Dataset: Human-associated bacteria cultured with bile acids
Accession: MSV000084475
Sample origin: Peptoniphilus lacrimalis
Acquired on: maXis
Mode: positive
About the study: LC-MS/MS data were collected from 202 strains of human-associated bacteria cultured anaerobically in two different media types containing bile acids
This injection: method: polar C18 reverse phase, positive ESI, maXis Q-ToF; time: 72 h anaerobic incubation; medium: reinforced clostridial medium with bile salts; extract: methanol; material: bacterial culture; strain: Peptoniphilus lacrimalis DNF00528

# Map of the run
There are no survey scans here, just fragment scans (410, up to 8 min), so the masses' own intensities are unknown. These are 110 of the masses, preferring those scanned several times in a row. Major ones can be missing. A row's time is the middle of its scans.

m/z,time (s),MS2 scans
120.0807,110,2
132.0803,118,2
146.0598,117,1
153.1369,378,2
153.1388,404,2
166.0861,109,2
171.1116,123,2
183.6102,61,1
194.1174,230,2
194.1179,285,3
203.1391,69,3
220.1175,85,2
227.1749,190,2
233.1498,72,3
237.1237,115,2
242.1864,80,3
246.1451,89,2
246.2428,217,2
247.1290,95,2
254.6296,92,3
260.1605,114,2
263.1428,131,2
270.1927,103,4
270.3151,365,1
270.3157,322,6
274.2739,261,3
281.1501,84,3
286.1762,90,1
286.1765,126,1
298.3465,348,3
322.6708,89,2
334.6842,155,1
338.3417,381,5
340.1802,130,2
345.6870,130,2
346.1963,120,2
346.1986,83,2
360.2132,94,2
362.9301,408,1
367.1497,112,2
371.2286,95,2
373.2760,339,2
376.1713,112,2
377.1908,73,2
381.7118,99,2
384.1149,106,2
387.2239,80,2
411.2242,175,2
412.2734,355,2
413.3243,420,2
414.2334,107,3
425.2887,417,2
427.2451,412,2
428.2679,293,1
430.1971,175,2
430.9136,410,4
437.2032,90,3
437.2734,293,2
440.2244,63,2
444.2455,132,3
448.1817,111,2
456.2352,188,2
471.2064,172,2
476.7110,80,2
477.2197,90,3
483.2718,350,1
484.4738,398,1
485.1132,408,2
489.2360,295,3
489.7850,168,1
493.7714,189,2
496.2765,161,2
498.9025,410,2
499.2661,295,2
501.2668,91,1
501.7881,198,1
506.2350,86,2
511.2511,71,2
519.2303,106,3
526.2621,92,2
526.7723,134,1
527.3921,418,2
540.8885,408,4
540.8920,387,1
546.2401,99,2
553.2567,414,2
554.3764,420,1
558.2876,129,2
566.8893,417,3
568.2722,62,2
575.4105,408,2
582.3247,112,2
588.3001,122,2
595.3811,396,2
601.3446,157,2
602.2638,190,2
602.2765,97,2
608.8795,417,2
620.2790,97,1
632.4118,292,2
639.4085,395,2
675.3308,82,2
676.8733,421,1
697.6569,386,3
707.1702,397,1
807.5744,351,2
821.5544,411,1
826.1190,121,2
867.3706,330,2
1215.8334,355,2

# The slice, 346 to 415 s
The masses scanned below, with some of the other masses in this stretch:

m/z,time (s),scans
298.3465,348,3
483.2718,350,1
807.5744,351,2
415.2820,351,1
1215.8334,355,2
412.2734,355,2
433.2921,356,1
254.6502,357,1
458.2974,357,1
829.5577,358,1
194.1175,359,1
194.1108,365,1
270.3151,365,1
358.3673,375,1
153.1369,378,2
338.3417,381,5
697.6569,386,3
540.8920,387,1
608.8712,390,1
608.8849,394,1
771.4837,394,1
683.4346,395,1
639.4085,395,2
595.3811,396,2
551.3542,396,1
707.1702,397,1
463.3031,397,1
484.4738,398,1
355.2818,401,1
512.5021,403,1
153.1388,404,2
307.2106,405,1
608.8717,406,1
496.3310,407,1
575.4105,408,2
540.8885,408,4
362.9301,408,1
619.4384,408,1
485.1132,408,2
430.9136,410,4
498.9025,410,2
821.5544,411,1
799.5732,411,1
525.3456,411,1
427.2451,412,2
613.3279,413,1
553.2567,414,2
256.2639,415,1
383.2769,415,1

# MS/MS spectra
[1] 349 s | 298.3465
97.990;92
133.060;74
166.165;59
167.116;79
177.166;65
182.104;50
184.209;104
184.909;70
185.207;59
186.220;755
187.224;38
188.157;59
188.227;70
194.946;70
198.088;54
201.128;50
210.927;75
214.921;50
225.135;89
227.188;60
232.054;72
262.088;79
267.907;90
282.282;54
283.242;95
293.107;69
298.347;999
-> Ion formula probably C20H44N+.

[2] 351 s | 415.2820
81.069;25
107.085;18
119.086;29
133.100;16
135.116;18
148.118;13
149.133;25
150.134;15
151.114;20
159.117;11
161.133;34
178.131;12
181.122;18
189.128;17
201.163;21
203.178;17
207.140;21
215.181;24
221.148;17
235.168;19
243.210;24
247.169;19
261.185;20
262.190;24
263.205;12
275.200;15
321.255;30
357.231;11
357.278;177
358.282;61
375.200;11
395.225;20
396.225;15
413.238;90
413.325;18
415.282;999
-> [M+Na]+ of C24H40O4; probably ChenoDeoxyCholic acid, CC(CCC(=O)O)C1CCC2C3C(O)CC4CC(O)CCC4(C)C3CCC12C or a near isomer. Class: Steroids and steroid derivatives.
Peaks: 81.069 C6H9+; 107.085 C8H11+; 119.086 C9H11+; 159.117 C12H15+; 161.133 C12H17+; 181.122 C11H17O2+; 189.128 C13H17O+; 201.163 C15H21+; 203.178 C15H23+; 235.168 C13H24NaO2+; 247.169 C16H23O2+; 261.185 C17H25O2+; 415.282 C24H40NaO4+ (precursor)

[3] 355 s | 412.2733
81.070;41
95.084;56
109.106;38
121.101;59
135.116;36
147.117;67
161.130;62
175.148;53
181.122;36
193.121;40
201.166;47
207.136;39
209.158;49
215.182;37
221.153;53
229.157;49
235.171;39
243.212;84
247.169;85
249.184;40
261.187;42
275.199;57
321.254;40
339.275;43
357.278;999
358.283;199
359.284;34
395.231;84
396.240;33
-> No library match. No confident formula. Low-mass fragments fit 147.117 C11H15+, 121.101 C9H13+.

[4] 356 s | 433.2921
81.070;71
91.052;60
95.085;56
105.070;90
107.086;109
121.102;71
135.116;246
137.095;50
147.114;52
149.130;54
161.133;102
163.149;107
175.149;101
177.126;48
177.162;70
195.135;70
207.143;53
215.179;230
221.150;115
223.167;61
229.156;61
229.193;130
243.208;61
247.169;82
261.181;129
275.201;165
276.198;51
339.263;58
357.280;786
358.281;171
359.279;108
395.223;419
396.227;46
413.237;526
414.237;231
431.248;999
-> The ion is C24H42NaO5+. This ion alone may not settle the call.

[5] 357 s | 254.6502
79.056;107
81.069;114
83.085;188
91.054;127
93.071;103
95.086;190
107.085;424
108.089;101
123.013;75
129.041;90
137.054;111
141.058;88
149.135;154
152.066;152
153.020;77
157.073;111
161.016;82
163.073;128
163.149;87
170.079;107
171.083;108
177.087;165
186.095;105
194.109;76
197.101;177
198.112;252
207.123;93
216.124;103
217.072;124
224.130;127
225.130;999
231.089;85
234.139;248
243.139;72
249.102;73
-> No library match. No confident formula.

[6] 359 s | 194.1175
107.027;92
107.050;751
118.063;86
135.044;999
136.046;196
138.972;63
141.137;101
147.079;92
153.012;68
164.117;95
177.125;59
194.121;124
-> Ion formula probably C11H16NO2+. This scan alone may not settle the call.

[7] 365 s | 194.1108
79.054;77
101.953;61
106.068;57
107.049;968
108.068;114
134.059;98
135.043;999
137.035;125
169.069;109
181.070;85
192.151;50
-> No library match. No confident formula.

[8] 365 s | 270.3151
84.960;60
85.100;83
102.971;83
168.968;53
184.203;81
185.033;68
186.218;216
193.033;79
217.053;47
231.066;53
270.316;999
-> The ion is C18H40N+.

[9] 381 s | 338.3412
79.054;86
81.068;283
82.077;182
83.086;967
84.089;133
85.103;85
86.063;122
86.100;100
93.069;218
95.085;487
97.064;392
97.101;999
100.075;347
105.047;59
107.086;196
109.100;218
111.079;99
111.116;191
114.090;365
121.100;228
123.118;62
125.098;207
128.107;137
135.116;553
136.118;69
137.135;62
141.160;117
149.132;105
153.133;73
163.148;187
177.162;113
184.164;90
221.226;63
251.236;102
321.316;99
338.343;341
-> Likely formula C22H43NO ([M+H]+, ion C22H44NO+). Class: Fatty Acyls.
Peaks: 79.054 C6H7+; 83.086 C6H11+; 93.069 C7H9+; 95.085 C7H11+; 97.064 C6H9O+; 97.101 C7H13+; 100.075 C5H10NO+; 107.086 C8H11+; 111.116 C8H15+; 114.090 C6H12NO+; 128.107 C7H14NO+; 149.132 C11H17+; 163.148 C12H19+; 221.226 C16H29+; 251.236 C17H31O+; 321.316 C22H41O+; 338.343 C22H44NO+ (precursor)

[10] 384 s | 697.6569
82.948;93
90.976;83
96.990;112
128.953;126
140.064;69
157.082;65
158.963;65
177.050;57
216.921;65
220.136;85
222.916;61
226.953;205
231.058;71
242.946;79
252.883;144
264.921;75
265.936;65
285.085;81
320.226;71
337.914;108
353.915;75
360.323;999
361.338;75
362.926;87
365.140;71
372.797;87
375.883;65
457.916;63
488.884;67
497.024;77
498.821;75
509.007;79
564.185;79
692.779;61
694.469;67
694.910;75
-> Appears at about the same time as scan 9, and the two masses fit one molecule, C22H43NO, as [M+H]+ there and [2M+Na]+ here. That would make the ion C44H86N2NaO2+.
Peaks: 360.323 C22H43NNaO+

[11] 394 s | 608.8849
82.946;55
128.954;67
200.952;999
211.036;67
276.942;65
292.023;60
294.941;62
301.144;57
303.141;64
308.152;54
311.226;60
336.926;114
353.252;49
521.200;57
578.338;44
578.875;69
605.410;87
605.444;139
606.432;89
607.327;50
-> Likely inorganic or metal-containing ion. This scan alone may not settle the call.

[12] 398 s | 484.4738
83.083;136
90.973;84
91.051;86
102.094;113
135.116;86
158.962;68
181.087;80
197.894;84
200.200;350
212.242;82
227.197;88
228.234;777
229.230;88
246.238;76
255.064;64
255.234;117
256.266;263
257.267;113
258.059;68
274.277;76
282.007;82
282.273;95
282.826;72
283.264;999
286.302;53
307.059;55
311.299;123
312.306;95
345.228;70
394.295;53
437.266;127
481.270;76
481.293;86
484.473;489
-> The ion is C30H62NO3+. This scan alone may not settle the call.

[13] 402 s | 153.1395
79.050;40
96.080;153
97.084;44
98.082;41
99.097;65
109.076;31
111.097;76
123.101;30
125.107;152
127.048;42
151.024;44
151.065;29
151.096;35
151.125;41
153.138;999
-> The ion is C9H17N2+.

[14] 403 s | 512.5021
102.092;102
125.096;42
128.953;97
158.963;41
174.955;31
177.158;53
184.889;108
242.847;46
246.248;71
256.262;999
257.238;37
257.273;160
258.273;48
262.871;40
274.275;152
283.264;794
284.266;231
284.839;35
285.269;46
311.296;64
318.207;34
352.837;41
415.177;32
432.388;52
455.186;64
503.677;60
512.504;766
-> The ion is C32H66NO3+. This scan alone may not settle the call.
Peaks: 102.092 C5H12NO+; 125.096 C8H13O+; 256.262 C16H34NO+; 274.275 C16H36NO2+; 283.264 C18H35O2+; 311.296 C20H39O2+; 512.504 C32H66NO3+ (precursor)

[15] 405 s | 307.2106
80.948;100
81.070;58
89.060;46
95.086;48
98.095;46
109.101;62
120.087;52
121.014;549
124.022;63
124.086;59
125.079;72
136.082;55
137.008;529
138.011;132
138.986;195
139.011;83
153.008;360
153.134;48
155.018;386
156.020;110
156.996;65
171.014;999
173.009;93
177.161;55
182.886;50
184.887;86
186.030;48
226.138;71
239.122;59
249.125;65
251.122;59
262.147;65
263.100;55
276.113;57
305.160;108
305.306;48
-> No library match. No confident formula. Low-mass fragments fit 109.101 C8H13+, 81.070 C6H9+.

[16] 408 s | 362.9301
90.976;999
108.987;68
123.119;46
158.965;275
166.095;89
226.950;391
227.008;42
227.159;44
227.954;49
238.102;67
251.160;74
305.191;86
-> Likely salt cluster ion.

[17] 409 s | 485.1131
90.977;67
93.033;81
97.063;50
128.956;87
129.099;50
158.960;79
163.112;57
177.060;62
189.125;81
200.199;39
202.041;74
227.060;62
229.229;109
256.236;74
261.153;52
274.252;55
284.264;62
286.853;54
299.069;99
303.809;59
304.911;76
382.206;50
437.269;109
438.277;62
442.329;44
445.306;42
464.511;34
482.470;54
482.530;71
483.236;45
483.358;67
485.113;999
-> The ion is C23H21F3N2NaO3S+. This ion alone may not settle the call.

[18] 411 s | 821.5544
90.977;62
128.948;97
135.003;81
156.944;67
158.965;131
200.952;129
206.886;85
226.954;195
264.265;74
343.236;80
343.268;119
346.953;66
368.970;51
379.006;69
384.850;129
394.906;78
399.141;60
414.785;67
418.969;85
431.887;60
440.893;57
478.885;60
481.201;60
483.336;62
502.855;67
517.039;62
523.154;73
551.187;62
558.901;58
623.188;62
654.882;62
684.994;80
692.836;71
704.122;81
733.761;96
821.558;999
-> Ion formula probably C48H78NaO9+. This ion alone may not settle the call.

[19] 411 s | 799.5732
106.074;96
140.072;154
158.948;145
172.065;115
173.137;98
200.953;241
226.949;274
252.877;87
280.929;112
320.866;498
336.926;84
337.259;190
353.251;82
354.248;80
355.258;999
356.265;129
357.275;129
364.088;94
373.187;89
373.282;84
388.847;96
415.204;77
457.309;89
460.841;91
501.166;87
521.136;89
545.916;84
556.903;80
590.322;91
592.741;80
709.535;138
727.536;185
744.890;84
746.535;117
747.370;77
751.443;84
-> Ion formula probably C48H79O9+. This scan alone may not settle the call. Much of the strong signal is not assigned to this ion.

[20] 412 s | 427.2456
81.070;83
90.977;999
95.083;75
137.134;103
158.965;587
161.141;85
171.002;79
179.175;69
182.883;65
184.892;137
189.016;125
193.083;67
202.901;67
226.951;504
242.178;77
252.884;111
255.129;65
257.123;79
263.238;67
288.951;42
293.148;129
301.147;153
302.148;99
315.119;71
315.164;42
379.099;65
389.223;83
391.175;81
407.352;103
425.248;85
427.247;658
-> Ion formula probably C24H36NaO5+. This scan alone may not settle the call. Much of the strong signal is not assigned to this ion.

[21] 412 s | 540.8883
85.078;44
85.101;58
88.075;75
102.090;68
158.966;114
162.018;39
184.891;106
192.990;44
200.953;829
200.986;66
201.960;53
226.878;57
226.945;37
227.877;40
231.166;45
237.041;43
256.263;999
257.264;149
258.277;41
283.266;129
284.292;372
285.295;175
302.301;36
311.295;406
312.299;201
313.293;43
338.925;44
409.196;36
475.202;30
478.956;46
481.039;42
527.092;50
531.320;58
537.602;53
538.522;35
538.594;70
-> Likely inorganic or metal-containing ion. This scan alone may not settle the call.

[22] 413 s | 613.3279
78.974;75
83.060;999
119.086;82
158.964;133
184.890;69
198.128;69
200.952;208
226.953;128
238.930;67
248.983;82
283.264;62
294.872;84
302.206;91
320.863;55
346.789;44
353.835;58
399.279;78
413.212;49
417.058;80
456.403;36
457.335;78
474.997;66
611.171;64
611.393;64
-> Ion formula probably C34H37N12+. This scan alone may not settle the call.
Peaks: 83.060 C4H7N2+; 119.086 C9H11+; 198.128 C14H16N+

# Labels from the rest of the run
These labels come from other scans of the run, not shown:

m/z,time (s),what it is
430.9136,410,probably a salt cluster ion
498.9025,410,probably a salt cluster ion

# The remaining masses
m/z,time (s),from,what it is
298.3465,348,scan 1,tentatively C20H44N+
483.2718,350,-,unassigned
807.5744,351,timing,probably [2M+Na]+ of the molecule that gives 415.2820 (likely ChenoDeoxyCholic acid or an isomer)
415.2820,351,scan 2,"likely ChenoDeoxyCholic acid or an isomer, C24H40O4 [M+Na]+"
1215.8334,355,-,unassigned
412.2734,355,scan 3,unassigned
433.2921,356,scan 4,probably C24H42NaO5+
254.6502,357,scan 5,unassigned
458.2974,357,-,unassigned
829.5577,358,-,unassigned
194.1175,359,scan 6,tentatively C11H16NO2+
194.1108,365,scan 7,unassigned
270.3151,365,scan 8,probably C18H40N+
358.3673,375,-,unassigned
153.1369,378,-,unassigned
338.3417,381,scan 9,probably C22H43NO [M+H]+
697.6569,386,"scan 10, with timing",probably [2M+Na]+ of the molecule that gives 338.3417 (C22H43NO)
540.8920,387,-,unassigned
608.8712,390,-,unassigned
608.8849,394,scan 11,probably an inorganic or metal-containing ion
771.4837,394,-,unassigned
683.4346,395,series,"likely an ethoxylated polymer, in a series 44.026 Da apart in neutral mass"
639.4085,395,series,"likely an ethoxylated polymer, in a series 44.026 Da apart in neutral mass"
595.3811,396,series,"likely an ethoxylated polymer, in a series 44.026 Da apart in neutral mass"
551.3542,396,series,"likely an ethoxylated polymer, in a series 44.026 Da apart in neutral mass"
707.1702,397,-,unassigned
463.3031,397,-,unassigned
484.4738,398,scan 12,probably C30H62NO3+
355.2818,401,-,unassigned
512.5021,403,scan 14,probably C32H66NO3+
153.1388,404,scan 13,probably C9H17N2+
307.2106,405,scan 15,unassigned
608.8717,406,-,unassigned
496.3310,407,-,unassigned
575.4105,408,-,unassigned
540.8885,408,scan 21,probably an inorganic or metal-containing ion
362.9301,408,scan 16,probably a salt cluster ion
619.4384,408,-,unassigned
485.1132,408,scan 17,probably C23H21F3N2NaO3S+
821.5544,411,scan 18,tentatively C48H78NaO9+
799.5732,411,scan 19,tentatively C48H79O9+ (the spectrum may be mixed)
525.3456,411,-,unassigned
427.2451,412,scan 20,tentatively C24H36NaO5+ (the spectrum may be mixed)
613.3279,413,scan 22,tentatively C34H37N12+
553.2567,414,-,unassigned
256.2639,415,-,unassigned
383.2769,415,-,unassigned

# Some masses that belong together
- At 351 s, 2 masses probably come from one molecule, likely ChenoDeoxyCholic acid or an isomer (C24H40O4): 415.2820 [M+Na]+ and 807.5744 [2M+Na]+.
- At 381 s, 2 masses probably come from one molecule, C22H43NO: 338.3417 [M+H]+ and 697.6569 [2M+Na]+.